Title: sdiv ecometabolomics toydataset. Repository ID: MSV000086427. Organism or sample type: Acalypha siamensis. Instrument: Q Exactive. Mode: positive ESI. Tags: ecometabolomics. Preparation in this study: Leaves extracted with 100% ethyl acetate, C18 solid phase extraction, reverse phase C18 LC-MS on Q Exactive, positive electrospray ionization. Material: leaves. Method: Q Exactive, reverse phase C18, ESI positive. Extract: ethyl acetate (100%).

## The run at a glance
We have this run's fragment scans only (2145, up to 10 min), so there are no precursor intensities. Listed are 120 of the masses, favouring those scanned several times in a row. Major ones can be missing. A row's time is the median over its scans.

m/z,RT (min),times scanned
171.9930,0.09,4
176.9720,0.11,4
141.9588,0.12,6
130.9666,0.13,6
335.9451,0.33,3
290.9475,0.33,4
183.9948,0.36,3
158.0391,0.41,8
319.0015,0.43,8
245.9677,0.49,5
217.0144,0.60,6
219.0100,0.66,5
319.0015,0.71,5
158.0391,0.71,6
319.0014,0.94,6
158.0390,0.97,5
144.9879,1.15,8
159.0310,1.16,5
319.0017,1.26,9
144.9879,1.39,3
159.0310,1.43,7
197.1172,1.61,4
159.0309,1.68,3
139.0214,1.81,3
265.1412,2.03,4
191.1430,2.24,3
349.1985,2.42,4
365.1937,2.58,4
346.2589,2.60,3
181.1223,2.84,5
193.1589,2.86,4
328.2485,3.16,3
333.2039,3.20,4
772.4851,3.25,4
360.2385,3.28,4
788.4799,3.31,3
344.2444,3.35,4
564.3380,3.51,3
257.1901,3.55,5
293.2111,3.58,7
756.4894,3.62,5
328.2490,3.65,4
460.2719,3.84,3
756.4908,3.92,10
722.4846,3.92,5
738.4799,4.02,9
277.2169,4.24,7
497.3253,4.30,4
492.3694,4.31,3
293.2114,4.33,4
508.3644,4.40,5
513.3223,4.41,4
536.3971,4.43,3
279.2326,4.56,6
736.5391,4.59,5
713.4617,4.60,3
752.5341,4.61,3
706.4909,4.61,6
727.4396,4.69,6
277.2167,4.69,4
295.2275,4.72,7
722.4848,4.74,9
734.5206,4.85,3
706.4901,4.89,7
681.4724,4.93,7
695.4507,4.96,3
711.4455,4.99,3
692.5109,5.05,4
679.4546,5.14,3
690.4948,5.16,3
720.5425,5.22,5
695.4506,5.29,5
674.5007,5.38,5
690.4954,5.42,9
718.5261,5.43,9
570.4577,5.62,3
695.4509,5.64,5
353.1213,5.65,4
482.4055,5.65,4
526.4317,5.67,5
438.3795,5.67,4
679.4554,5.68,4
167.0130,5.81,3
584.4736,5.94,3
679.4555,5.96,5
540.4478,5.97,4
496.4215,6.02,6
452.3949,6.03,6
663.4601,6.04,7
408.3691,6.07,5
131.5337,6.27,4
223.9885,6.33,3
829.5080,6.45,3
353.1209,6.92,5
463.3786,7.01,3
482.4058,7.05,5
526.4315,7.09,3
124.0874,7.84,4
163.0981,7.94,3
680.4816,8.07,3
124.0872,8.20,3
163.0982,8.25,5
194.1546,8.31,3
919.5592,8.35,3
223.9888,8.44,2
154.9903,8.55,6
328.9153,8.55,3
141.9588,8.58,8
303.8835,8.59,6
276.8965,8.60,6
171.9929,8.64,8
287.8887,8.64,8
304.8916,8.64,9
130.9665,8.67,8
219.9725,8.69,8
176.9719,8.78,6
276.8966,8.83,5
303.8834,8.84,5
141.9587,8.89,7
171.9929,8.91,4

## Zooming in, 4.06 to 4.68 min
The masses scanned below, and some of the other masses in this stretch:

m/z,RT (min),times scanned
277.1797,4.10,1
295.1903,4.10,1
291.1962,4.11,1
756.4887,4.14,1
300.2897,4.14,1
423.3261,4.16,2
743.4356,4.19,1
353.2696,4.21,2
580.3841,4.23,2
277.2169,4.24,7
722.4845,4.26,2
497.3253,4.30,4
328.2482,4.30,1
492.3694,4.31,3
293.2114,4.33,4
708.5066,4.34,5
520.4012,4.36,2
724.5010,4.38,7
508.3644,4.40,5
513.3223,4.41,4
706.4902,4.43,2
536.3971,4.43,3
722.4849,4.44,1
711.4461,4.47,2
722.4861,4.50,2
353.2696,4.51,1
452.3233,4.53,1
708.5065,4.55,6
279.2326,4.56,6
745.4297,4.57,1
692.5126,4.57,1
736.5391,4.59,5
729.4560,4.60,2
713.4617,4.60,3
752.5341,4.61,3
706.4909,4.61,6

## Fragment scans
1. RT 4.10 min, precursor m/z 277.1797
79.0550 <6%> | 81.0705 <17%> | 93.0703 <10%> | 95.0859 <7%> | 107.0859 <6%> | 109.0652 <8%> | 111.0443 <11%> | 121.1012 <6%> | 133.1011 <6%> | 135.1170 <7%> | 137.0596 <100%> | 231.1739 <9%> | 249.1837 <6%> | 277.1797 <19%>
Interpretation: Ion formula C17H25O3+; adduct and structure open. Estimated probability 1.00.
Annotated peaks:
79.0550 C6H7+
81.0705 C6H9+
93.0703 C7H9+
95.0859 C7H11+
107.0859 C8H11+
109.0652 C7H9O+
111.0443 C6H7O2+
121.1012 C9H13+
133.1011 C10H13+
135.1170 C10H15+
137.0596 C8H9O2+
231.1739 C16H23O+ (CH2O2 lost)
277.1797 precursor

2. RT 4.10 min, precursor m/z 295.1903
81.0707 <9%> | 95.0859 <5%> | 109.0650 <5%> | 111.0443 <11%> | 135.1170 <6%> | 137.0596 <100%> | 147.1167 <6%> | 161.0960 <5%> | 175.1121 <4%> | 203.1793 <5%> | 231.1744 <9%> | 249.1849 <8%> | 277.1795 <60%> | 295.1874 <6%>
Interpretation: Ion C17H27O4+, likely [M+H]+ of C17H26O4; structure open. Estimated probability 0.84.
Annotated peaks:
81.0707 C6H9+
95.0859 C7H11+
109.0650 C7H9O+
111.0443 C6H7O2+
135.1170 C10H15+
137.0596 C8H9O2+
147.1167 C11H15+
161.0960 C11H13O+
175.1121 C12H15O+
203.1793 C15H23+ (C2H4O4 lost)
231.1744 C16H23O+ (CH2O2 + H2O lost)
249.1849 C16H25O2+ (CH2O2 lost)
277.1795 C17H25O3+ (H2O lost)

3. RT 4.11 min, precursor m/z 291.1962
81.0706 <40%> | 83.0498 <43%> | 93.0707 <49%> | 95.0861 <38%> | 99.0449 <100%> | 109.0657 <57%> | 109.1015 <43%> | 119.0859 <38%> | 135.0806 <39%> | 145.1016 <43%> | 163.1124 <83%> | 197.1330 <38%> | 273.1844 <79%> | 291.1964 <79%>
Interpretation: Ion formula C18H27O3+; adduct and structure open. Estimated probability 1.00.
Annotated peaks:
81.0706 C6H9+
83.0498 C5H7O+
93.0707 C7H9+
95.0861 C7H11+
99.0449 C5H7O2+
109.0657 C7H9O+
109.1015 C8H13+
119.0859 C9H11+
135.0806 C9H11O+
145.1016 C11H13+
163.1124 C11H15O+
197.1330 C15H17+
273.1844 C18H25O2+ (H2O lost)
291.1964 precursor

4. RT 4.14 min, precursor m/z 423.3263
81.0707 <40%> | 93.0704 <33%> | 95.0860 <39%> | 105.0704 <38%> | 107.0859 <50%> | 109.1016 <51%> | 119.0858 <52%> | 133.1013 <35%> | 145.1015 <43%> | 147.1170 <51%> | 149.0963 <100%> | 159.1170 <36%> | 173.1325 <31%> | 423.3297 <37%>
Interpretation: Best ion formula, uncertain: C29H43O2+. Estimated probability 0.70.
Annotated peaks:
81.0707 C6H9+
93.0704 C7H9+
95.0860 C7H11+
105.0704 C8H9+
107.0859 C8H11+
109.1016 C8H13+
119.0858 C9H11+
133.1013 C10H13+
145.1015 C11H13+
147.1170 C11H15+
149.0963 C10H13O+
159.1170 C12H15+
173.1325 C13H17+
423.3297 precursor

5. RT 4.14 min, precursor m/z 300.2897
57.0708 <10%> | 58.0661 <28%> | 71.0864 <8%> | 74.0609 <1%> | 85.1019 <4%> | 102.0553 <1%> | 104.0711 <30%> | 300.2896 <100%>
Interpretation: Ion formula C18H38NO2+; adduct and structure open. Estimated probability 1.00.
Candidates, with the chance of each:
laurcetium, CCCCCCCCCCCC[N+](C)(C)CC(=O)OCC as [M]+ 6%
carboxymethyl-dimethyl-tetradecylazanium, CCCCCCCCCCCCCC[N+](C)(C)CC(=O)O as [M+H]+ 4%
none of these 90%
Annotated peaks:
57.0708 C4H9+
58.0661 C3H8N+
71.0864 C5H11+
85.1019 C6H13+
104.0711 C4H10NO2+
300.2896 precursor

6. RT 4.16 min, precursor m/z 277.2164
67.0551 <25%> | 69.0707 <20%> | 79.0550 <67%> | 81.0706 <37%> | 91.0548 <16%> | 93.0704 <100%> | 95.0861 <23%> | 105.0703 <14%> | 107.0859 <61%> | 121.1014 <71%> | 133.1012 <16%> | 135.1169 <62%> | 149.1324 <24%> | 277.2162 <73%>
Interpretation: Lipid FA 18:3;O (C18H30O3, [M+H-H2O]+), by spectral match. The places of the oxygens and of any double bond are not determined.
Annotated peaks:
67.0551 C5H7+
69.0707 C5H9+
79.0550 C6H7+
81.0706 C6H9+
91.0548 C7H7+
93.0704 C7H9+
95.0861 C7H11+
105.0703 C8H9+
107.0859 C8H11+
121.1014 C9H13+
133.1012 C10H13+
135.1169 C10H15+
149.1324 C11H17+
277.2162 precursor

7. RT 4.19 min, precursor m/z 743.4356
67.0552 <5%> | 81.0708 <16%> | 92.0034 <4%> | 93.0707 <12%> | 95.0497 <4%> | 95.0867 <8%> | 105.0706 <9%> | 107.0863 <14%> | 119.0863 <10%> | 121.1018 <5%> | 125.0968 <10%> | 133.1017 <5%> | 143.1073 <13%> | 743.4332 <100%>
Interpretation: Ion C40H64NaO11+, likely [M+Na]+ of C40H64O11; structure open. Another ion of the same compound would help confirm this. Estimated probability 0.71.
Annotated peaks:
67.0552 C5H7+
81.0708 C6H9+
93.0707 C7H9+
95.0497 C6H7O+
95.0867 C7H11+
105.0706 C8H9+
107.0863 C8H11+
119.0863 C9H11+
121.1018 C9H13+
125.0968 C8H13O+
133.1017 C10H13+
143.1073 C8H15O2+
743.4332 precursor

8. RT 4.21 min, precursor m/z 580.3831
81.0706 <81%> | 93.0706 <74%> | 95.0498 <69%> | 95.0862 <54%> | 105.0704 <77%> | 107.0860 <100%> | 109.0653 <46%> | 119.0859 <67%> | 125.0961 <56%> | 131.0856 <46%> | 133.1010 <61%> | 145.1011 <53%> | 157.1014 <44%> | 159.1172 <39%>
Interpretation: Ion C32H54NO8+, likely [M+NH4]+ of C32H50O8; structure open. Estimated probability 0.96.
Annotated peaks:
81.0706 C6H9+
93.0706 C7H9+
95.0498 C6H7O+
95.0862 C7H11+
105.0704 C8H9+
107.0860 C8H11+
109.0653 C7H9O+
119.0859 C9H11+
125.0961 C8H13O+
131.0856 C10H11+
133.1010 C10H13+
145.1011 C11H13+
157.1014 C12H13+
159.1172 C12H15+

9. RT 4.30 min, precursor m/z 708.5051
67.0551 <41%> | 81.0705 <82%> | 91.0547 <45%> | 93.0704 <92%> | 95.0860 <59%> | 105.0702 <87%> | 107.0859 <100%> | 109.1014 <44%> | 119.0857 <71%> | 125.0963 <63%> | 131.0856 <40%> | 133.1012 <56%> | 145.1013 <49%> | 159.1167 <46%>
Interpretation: Ion C40H70NO9+, likely [M+NH4]+ of C40H66O9; structure open. Estimated probability 0.78.
Annotated peaks:
67.0551 C5H7+
81.0705 C6H9+
91.0547 C7H7+
93.0704 C7H9+
95.0860 C7H11+
105.0702 C8H9+
107.0859 C8H11+
109.1014 C8H13+
119.0857 C9H11+
125.0963 C8H13O+
131.0856 C10H11+
133.1012 C10H13+
145.1013 C11H13+
159.1167 C12H15+

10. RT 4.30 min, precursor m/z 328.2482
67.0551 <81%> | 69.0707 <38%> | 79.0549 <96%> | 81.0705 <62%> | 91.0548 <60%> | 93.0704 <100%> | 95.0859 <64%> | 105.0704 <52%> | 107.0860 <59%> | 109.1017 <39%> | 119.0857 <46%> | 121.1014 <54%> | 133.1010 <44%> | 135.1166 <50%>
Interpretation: Ion C18H34NO4+, likely [M+NH4]+ of C18H30O4; structure open. Estimated probability 0.95.
Annotated peaks:
67.0551 C5H7+
69.0707 C5H9+
79.0549 C6H7+
81.0705 C6H9+
91.0548 C7H7+
93.0704 C7H9+
95.0859 C7H11+
105.0704 C8H9+
107.0860 C8H11+
109.1017 C8H13+
119.0857 C9H11+
121.1014 C9H13+
133.1010 C10H13+
135.1166 C10H15+

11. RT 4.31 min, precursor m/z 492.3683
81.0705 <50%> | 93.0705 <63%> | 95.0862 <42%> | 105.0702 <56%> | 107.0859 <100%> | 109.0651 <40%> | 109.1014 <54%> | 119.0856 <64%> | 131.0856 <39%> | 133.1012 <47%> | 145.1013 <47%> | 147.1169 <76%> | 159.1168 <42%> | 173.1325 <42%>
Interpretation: Ion C29H50NO5+, likely [M+NH4]+ of C29H46O5; structure open. Estimated probability 0.92.
Annotated peaks:
81.0705 C6H9+
93.0705 C7H9+
95.0862 C7H11+
105.0702 C8H9+
107.0859 C8H11+
109.0651 C7H9O+
109.1014 C8H13+
119.0856 C9H11+
131.0856 C10H11+
133.1012 C10H13+
145.1013 C11H13+
147.1169 C11H15+
159.1168 C12H15+
173.1325 C13H17+

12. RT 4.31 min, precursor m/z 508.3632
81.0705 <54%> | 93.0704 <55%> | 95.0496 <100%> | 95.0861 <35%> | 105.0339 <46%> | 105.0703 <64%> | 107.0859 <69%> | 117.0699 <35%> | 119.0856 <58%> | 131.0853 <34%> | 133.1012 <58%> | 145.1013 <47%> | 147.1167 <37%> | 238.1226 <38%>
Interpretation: Best ion formula, uncertain: C29H50NO6+. Estimated probability 0.78.
Annotated peaks:
81.0705 C6H9+
93.0704 C7H9+
95.0496 C6H7O+
95.0861 C7H11+
105.0339 C7H5O+
105.0703 C8H9+
107.0859 C8H11+
117.0699 C9H9+
119.0856 C9H11+
131.0853 C10H11+
133.1012 C10H13+
145.1013 C11H13+
147.1167 C11H15+
238.1226 C16H16NO+

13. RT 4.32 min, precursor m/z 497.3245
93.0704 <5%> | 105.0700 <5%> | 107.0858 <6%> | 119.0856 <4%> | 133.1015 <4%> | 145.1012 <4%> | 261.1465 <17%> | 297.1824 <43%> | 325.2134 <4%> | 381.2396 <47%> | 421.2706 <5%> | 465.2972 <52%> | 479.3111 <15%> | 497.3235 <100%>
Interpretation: Comes out with scan 11, and together they fit one molecule, C29H46O5, as [M+NH4]+ there and [M+Na]+ here. That would make the ion C29H46NaO5+.
Annotated peaks:
93.0704 C7H9+
105.0700 C8H9+
107.0858 C8H11+
119.0856 C9H11+
133.1015 C10H13+
145.1012 C11H13+
261.1465 C14H22NaO3+
297.1824 C18H26NaO2+
325.2134 C20H30NaO2+
381.2396 C23H34NaO3+
421.2706 C26H38NaO3+ (C3H8O2 lost)
465.2972 C28H42NaO4+ (CH4O lost)
497.3235 precursor

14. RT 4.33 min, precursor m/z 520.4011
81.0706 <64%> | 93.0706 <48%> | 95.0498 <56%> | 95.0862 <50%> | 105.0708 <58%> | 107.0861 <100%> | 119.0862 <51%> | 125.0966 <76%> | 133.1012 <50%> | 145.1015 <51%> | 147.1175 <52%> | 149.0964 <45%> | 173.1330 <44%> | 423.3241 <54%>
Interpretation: Ion C31H54NO5+, likely [M+NH4]+ of C31H50O5; structure open. Estimated probability 0.79.
Annotated peaks:
81.0706 C6H9+
93.0706 C7H9+
95.0498 C6H7O+
95.0862 C7H11+
105.0708 C8H9+
107.0861 C8H11+
119.0862 C9H11+
125.0966 C8H13O+
133.1012 C10H13+
145.1015 C11H13+
147.1175 C11H15+
149.0964 C10H13O+
173.1330 C13H17+

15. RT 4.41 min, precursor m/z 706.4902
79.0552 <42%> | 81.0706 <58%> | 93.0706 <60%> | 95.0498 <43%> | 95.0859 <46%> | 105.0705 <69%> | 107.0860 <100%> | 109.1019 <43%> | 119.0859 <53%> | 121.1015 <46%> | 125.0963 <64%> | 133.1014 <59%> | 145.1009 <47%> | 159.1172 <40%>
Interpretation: Ion C40H68NO9+, likely [M+NH4]+ of C40H64O9; structure open. Estimated probability 0.77.
Annotated peaks:
79.0552 C6H7+
81.0706 C6H9+
93.0706 C7H9+
95.0498 C6H7O+
95.0859 C7H11+
105.0705 C8H9+
107.0860 C8H11+
109.1019 C8H13+
119.0859 C9H11+
121.1015 C9H13+
125.0963 C8H13O+
133.1014 C10H13+
145.1009 C11H13+
159.1172 C12H15+

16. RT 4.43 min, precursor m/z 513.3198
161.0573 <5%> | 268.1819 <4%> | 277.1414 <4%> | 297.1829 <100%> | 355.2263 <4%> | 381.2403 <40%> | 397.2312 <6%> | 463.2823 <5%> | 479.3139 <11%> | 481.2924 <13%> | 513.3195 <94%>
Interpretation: Ion C29H46NaO6+, likely [M+Na]+ of C29H46O6; structure open. Another ion of the same compound would help confirm this. Estimated probability 0.72.
Annotated peaks:
161.0573 C8H10NaO2+
297.1829 C18H26NaO2+
381.2403 C23H34NaO3+
481.2924 C28H42NaO5+ (CH4O lost)
513.3195 precursor

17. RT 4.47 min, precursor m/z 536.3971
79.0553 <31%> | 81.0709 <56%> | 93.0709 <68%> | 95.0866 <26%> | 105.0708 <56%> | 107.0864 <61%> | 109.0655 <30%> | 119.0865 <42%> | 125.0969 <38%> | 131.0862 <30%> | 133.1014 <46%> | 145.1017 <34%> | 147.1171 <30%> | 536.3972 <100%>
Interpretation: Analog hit: alisol A 24-acetate | CC(=O)OC(C(O)CC(C)C1=C2CC(O)C3C4(C)CCC(=O)C(C)(C)C4CCC3(C)C2(C)CC1)C(C)(C)O | [M+NH4]+ | delta -14.0157 | -CH2. (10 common, 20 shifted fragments) Likely C31H50O6, observed as [M+NH4]+. The scaffold is a hypothesis.
Annotated peaks:
79.0553 C6H7+
81.0709 C6H9+
93.0709 C7H9+
95.0866 C7H11+
105.0708 C8H9+
107.0864 C8H11+
109.0655 C7H9O+
119.0865 C9H11+
125.0969 C8H13O+
131.0862 C10H11+
133.1014 C10H13+
145.1017 C11H13+
147.1171 C11H15+
536.3972 precursor

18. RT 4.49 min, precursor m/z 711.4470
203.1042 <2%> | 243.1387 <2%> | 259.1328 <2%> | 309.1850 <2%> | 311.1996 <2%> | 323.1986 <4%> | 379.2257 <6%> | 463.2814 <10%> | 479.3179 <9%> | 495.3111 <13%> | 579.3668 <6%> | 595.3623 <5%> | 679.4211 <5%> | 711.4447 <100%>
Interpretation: Comes out with scan 15, and the two masses fit one molecule, C40H64O9, as [M+NH4]+ there and [M+Na]+ here. The ion is then C40H64NaO9+.
Annotated peaks:
203.1042 C11H16NaO2+
243.1387 C16H19O2+
311.1996 C19H28NaO2+
323.1986 C20H28NaO2+
379.2257 C23H32NaO3+
463.2814 C28H40NaO4+
479.3179 C31H43O4+
579.3668 C34H52NaO6+
595.3623 C34H52NaO7+
679.4211 C39H60NaO8+ (CH4O lost)
711.4447 precursor

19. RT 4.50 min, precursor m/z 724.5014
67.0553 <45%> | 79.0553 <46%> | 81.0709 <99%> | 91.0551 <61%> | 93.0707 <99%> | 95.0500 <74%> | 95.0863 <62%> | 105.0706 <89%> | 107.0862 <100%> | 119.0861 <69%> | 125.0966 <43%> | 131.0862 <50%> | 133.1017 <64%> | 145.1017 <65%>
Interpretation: Ion C40H70NO10+, likely [M+NH4]+ of C40H66O10; structure open. Estimated probability 0.81.
Annotated peaks:
67.0553 C5H7+
79.0553 C6H7+
81.0709 C6H9+
91.0551 C7H7+
93.0707 C7H9+
95.0500 C6H7O+
95.0863 C7H11+
105.0706 C8H9+
107.0862 C8H11+
119.0861 C9H11+
125.0966 C8H13O+
131.0862 C10H11+
133.1017 C10H13+
145.1017 C11H13+

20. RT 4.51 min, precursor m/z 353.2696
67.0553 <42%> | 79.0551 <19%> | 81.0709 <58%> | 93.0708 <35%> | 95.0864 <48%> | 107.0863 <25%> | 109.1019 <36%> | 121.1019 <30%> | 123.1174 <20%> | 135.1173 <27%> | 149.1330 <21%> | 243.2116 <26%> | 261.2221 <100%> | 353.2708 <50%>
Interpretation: Ion formula C21H37O4+; adduct and structure open. Estimated probability 1.00.
Annotated peaks:
67.0553 C5H7+
79.0551 C6H7+
81.0709 C6H9+
93.0708 C7H9+
95.0864 C7H11+
107.0863 C8H11+
109.1019 C8H13+
121.1019 C9H13+
123.1174 C9H15+
135.1173 C10H15+
149.1330 C11H17+
243.2116 C18H27+
261.2221 C18H29O+ (C3H8O3 lost)
353.2708 precursor

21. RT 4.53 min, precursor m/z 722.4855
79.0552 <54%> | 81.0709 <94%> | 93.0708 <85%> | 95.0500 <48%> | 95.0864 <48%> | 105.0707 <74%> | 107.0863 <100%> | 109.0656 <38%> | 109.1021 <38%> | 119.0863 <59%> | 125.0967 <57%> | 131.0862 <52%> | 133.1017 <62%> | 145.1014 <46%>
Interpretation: Ion C40H68NO10+, likely [M+NH4]+ of C40H64O10; structure open. Estimated probability 0.77.
Annotated peaks:
79.0552 C6H7+
81.0709 C6H9+
93.0708 C7H9+
95.0500 C6H7O+
95.0864 C7H11+
105.0707 C8H9+
107.0863 C8H11+
109.0656 C7H9O+
109.1021 C8H13+
119.0863 C9H11+
125.0967 C8H13O+
131.0862 C10H11+
133.1017 C10H13+
145.1014 C11H13+

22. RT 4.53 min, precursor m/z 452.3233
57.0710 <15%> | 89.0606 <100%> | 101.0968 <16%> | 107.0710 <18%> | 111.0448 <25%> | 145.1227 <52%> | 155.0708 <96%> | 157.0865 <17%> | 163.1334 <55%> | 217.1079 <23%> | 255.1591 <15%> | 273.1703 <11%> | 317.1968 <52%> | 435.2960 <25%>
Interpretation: Likely Bis[2-(2-butoxyethoxy)ethyl] hexandioate, CCCCOCCOCCOC(=O)CCCCC(=O)OCCOCCOCCCC (C22H42O8, [M+NH4]+). Estimated probability 0.71.
Candidates for C22H42O8 [M+NH4]+, with the chance of each:
Bis[2-(2-butoxyethoxy)ethyl] hexandioate, CCCCOCCOCCOC(=O)CCCCC(=O)OCCOCCOCCCC 71%
bis[2-(2-butoxyethoxy)ethyl] 2-propylpropanedioate, CCCCOCCOCCOC(=O)C(CCC)C(=O)OCCOCCOCCCC 3%
none of these 26%
Annotated peaks:
57.0710 C4H9+ (*CCCC)
89.0606 C4H9O2+
101.0968 C6H13O+ (*CCOCCCC)
107.0710 C4H11O3+
111.0448 C6H7O2+
145.1227 C8H17O2+ (*CCOCCOCCCC)
155.0708 C8H11O3+
157.0865 C8H13O3+
163.1334 C8H19O3+ (*OCCOCCOCCCC)
217.1079 C10H17O5+
435.2960 C22H43O8+ (NH3 lost)

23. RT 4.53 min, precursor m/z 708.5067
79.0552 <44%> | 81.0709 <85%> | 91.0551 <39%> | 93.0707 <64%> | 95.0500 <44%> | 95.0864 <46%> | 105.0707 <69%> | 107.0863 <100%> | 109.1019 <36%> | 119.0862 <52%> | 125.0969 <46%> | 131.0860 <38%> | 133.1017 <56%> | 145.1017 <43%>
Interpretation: Ion C40H70NO9+, likely [M+NH4]+ of C40H66O9; structure open. Estimated probability 0.78.
Annotated peaks:
79.0552 C6H7+
81.0709 C6H9+
91.0551 C7H7+
93.0707 C7H9+
95.0500 C6H7O+
95.0864 C7H11+
105.0707 C8H9+
107.0863 C8H11+
109.1019 C8H13+
119.0862 C9H11+
125.0969 C8H13O+
131.0860 C10H11+
133.1017 C10H13+
145.1017 C11H13+

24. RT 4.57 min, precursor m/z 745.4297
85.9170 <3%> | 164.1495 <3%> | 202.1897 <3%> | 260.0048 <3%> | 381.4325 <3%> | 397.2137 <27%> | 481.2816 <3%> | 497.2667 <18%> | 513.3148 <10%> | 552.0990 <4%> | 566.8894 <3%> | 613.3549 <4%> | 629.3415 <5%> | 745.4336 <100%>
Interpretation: Ion C40H66KO10+, likely [M+K]+ of C40H66O10; structure open. Another ion of the same compound would help confirm this. Estimated probability 0.73.
Annotated peaks:
397.2137 C23H34KO3+
481.2816 C26H41O8+
497.2667 C28H42KO5+
613.3549 C34H54KO7+
745.4336 precursor

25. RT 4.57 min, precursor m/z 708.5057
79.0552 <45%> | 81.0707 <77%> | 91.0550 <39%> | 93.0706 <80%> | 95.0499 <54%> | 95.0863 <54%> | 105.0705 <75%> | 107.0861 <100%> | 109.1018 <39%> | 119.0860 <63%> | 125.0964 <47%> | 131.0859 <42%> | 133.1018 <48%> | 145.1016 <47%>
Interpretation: Ion C40H70NO9+, likely [M+NH4]+ of C40H66O9; structure open. Estimated probability 0.78.
Annotated peaks:
79.0552 C6H7+
81.0707 C6H9+
91.0550 C7H7+
93.0706 C7H9+
95.0499 C6H7O+
95.0863 C7H11+
105.0705 C8H9+
107.0861 C8H11+
109.1018 C8H13+
119.0860 C9H11+
125.0964 C8H13O+
131.0859 C10H11+
133.1018 C10H13+
145.1016 C11H13+

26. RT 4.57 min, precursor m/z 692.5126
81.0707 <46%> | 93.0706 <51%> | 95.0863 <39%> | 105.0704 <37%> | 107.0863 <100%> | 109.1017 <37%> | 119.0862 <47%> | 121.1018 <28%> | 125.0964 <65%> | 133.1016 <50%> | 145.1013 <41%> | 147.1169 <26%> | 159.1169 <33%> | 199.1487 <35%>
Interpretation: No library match. Tentative formulas, best first: C40H70NO8+ 0.51; C37H74NO8S+ 0.09. Top candidate: [M+H]+ of C40H69NO8. Assuming C40H70NO8+: assigned ions: 199.1487 C15H19+, 159.1169 C12H15+, 147.1169 C11H15+, 145.1013 C11H13+, 133.1016 C10H13+, 125.0964 C8H13O+, 121.1018 C9H13+, 119.0862 C9H11+, 109.1017 C8H13+, 107.0863 C8H11+, 105.0704 C8H9+, 95.0863 C7H11+, 93.0706 C7H9+, 81.0707 C6H9+.

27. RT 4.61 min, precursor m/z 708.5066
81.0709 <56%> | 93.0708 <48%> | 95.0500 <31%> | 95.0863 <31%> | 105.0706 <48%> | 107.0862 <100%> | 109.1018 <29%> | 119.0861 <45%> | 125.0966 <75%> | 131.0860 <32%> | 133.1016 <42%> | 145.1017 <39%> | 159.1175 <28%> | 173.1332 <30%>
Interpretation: Ion C40H70NO9+, likely [M+NH4]+ of C40H66O9; structure open. Estimated probability 0.78.
Annotated peaks:
81.0709 C6H9+
93.0708 C7H9+
95.0500 C6H7O+
95.0863 C7H11+
105.0706 C8H9+
107.0862 C8H11+
109.1018 C8H13+
119.0861 C9H11+
125.0966 C8H13O+
131.0860 C10H11+
133.1016 C10H13+
145.1017 C11H13+
159.1175 C12H15+
173.1332 C13H17+

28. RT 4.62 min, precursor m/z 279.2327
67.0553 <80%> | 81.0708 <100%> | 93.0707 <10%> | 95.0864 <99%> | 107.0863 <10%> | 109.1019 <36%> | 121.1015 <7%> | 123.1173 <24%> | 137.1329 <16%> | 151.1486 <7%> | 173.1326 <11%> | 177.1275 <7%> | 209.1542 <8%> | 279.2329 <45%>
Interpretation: Ion formula C18H31O2+; adduct and structure open. Estimated probability 1.00. Class: Fatty Acyls.
Annotated peaks:
67.0553 C5H7+
81.0708 C6H9+
93.0707 C7H9+
95.0864 C7H11+
107.0863 C8H11+
109.1019 C8H13+
121.1015 C9H13+
123.1173 C9H15+
137.1329 C10H17+
151.1486 C11H19+
177.1275 C12H17O+
209.1542 C13H21O2+ (C5H10 lost)
279.2329 precursor

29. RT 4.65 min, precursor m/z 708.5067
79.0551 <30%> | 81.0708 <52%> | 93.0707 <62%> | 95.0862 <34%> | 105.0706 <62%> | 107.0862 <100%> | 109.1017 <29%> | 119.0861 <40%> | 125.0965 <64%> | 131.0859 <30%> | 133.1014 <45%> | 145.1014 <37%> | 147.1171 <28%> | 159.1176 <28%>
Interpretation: Ion C40H70NO9+, likely [M+NH4]+ of C40H66O9; structure open. Estimated probability 0.78.
Annotated peaks:
79.0551 C6H7+
81.0708 C6H9+
93.0707 C7H9+
95.0862 C7H11+
105.0706 C8H9+
107.0862 C8H11+
109.1017 C8H13+
119.0861 C9H11+
125.0965 C8H13O+
131.0859 C10H11+
133.1014 C10H13+
145.1014 C11H13+
147.1171 C11H15+
159.1176 C12H15+

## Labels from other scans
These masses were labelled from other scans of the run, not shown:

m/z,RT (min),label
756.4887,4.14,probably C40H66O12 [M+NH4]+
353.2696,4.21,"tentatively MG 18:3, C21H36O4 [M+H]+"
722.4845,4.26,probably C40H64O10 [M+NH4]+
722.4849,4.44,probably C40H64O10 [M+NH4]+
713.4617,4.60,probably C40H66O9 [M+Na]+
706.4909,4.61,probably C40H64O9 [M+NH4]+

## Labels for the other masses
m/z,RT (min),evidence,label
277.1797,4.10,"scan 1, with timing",probably [M+H-H2O]+ of the molecule that gives 295.1903 (C17H26O4)
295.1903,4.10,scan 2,probably C17H26O4 [M+H]+
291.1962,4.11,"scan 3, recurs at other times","C18H27O3+ (perhaps background, or a peak's tail)"
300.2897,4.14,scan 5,C18H38NO2+
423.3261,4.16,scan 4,tentatively C29H43O2+
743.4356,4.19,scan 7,probably C40H64O11 [M+Na]+
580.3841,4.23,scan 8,probably C32H50O8 [M+NH4]+
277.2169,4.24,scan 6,"putatively FA 18:3;O, C18H30O3 [M+H-H2O]+"
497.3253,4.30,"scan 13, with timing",probably [M+Na]+ of the molecule that gives 492.3694 (C29H46O5)
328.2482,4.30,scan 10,probably C18H30O4 [M+NH4]+
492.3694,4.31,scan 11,probably C29H46O5 [M+NH4]+
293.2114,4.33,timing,probably [M+H-H2O]+ of the molecule that gives 328.2482 (C18H30O4)
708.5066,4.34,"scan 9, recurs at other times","probably C40H66O9 [M+NH4]+ (perhaps background, or a peak's tail)"
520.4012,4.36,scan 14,probably C31H50O5 [M+NH4]+
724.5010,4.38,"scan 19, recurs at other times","probably C40H66O10 [M+NH4]+ (perhaps background, or a peak's tail)"
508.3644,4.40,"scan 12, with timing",probably [M+NH4]+ of the molecule that gives 513.3223 (C29H46O6)
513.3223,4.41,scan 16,probably C29H46O6 [M+Na]+
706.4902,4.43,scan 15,probably C40H64O9 [M+NH4]+
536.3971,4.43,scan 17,probably C31H50O6 [M+NH4]+
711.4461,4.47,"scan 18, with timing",probably [M+Na]+ of the molecule that gives 706.4902 (C40H64O9)
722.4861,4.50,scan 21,probably C40H64O10 [M+NH4]+
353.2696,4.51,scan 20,C21H37O4+
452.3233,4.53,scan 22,"likely Bis[2-(2-butoxyethoxy)ethyl] hexandioate, C22H42O8 [M+NH4]+, usually a lab contaminant"
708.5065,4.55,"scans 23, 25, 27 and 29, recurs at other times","probably C40H66O9 [M+NH4]+ (perhaps background, or a peak's tail)"
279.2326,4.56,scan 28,C18H31O2+
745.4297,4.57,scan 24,probably C40H66O10 [M+K]+
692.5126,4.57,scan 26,unlabelled
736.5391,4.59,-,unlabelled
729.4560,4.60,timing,probably [M+Na]+ of the molecule that gives 745.4297 (C40H66O10)
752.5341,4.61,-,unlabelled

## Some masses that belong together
- At 4.10 min, 2 masses probably come from one molecule, C17H26O4: 295.1903 [M+H]+ and 277.1797 [M+H-H2O]+.
- At 4.30 min, 2 masses probably come from one molecule, C18H30O4: 328.2482 [M+NH4]+ and 293.2114 [M+H-H2O]+.
- At 4.31 min, 2 masses probably come from one molecule, C29H46O5: 492.3694 [M+NH4]+ and 497.3253 [M+Na]+.
- At 4.41 min, 2 masses probably come from one molecule, C29H46O6: 513.3223 [M+Na]+ and 508.3644 [M+NH4]+.
- At 4.43 min, 2 masses probably come from one molecule, C40H64O9: 706.4902 [M+NH4]+ and 711.4461 [M+Na]+.
- At 4.57 min, 2 masses probably come from one molecule, C40H66O10: 745.4297 [M+K]+ and 729.4560 [M+Na]+.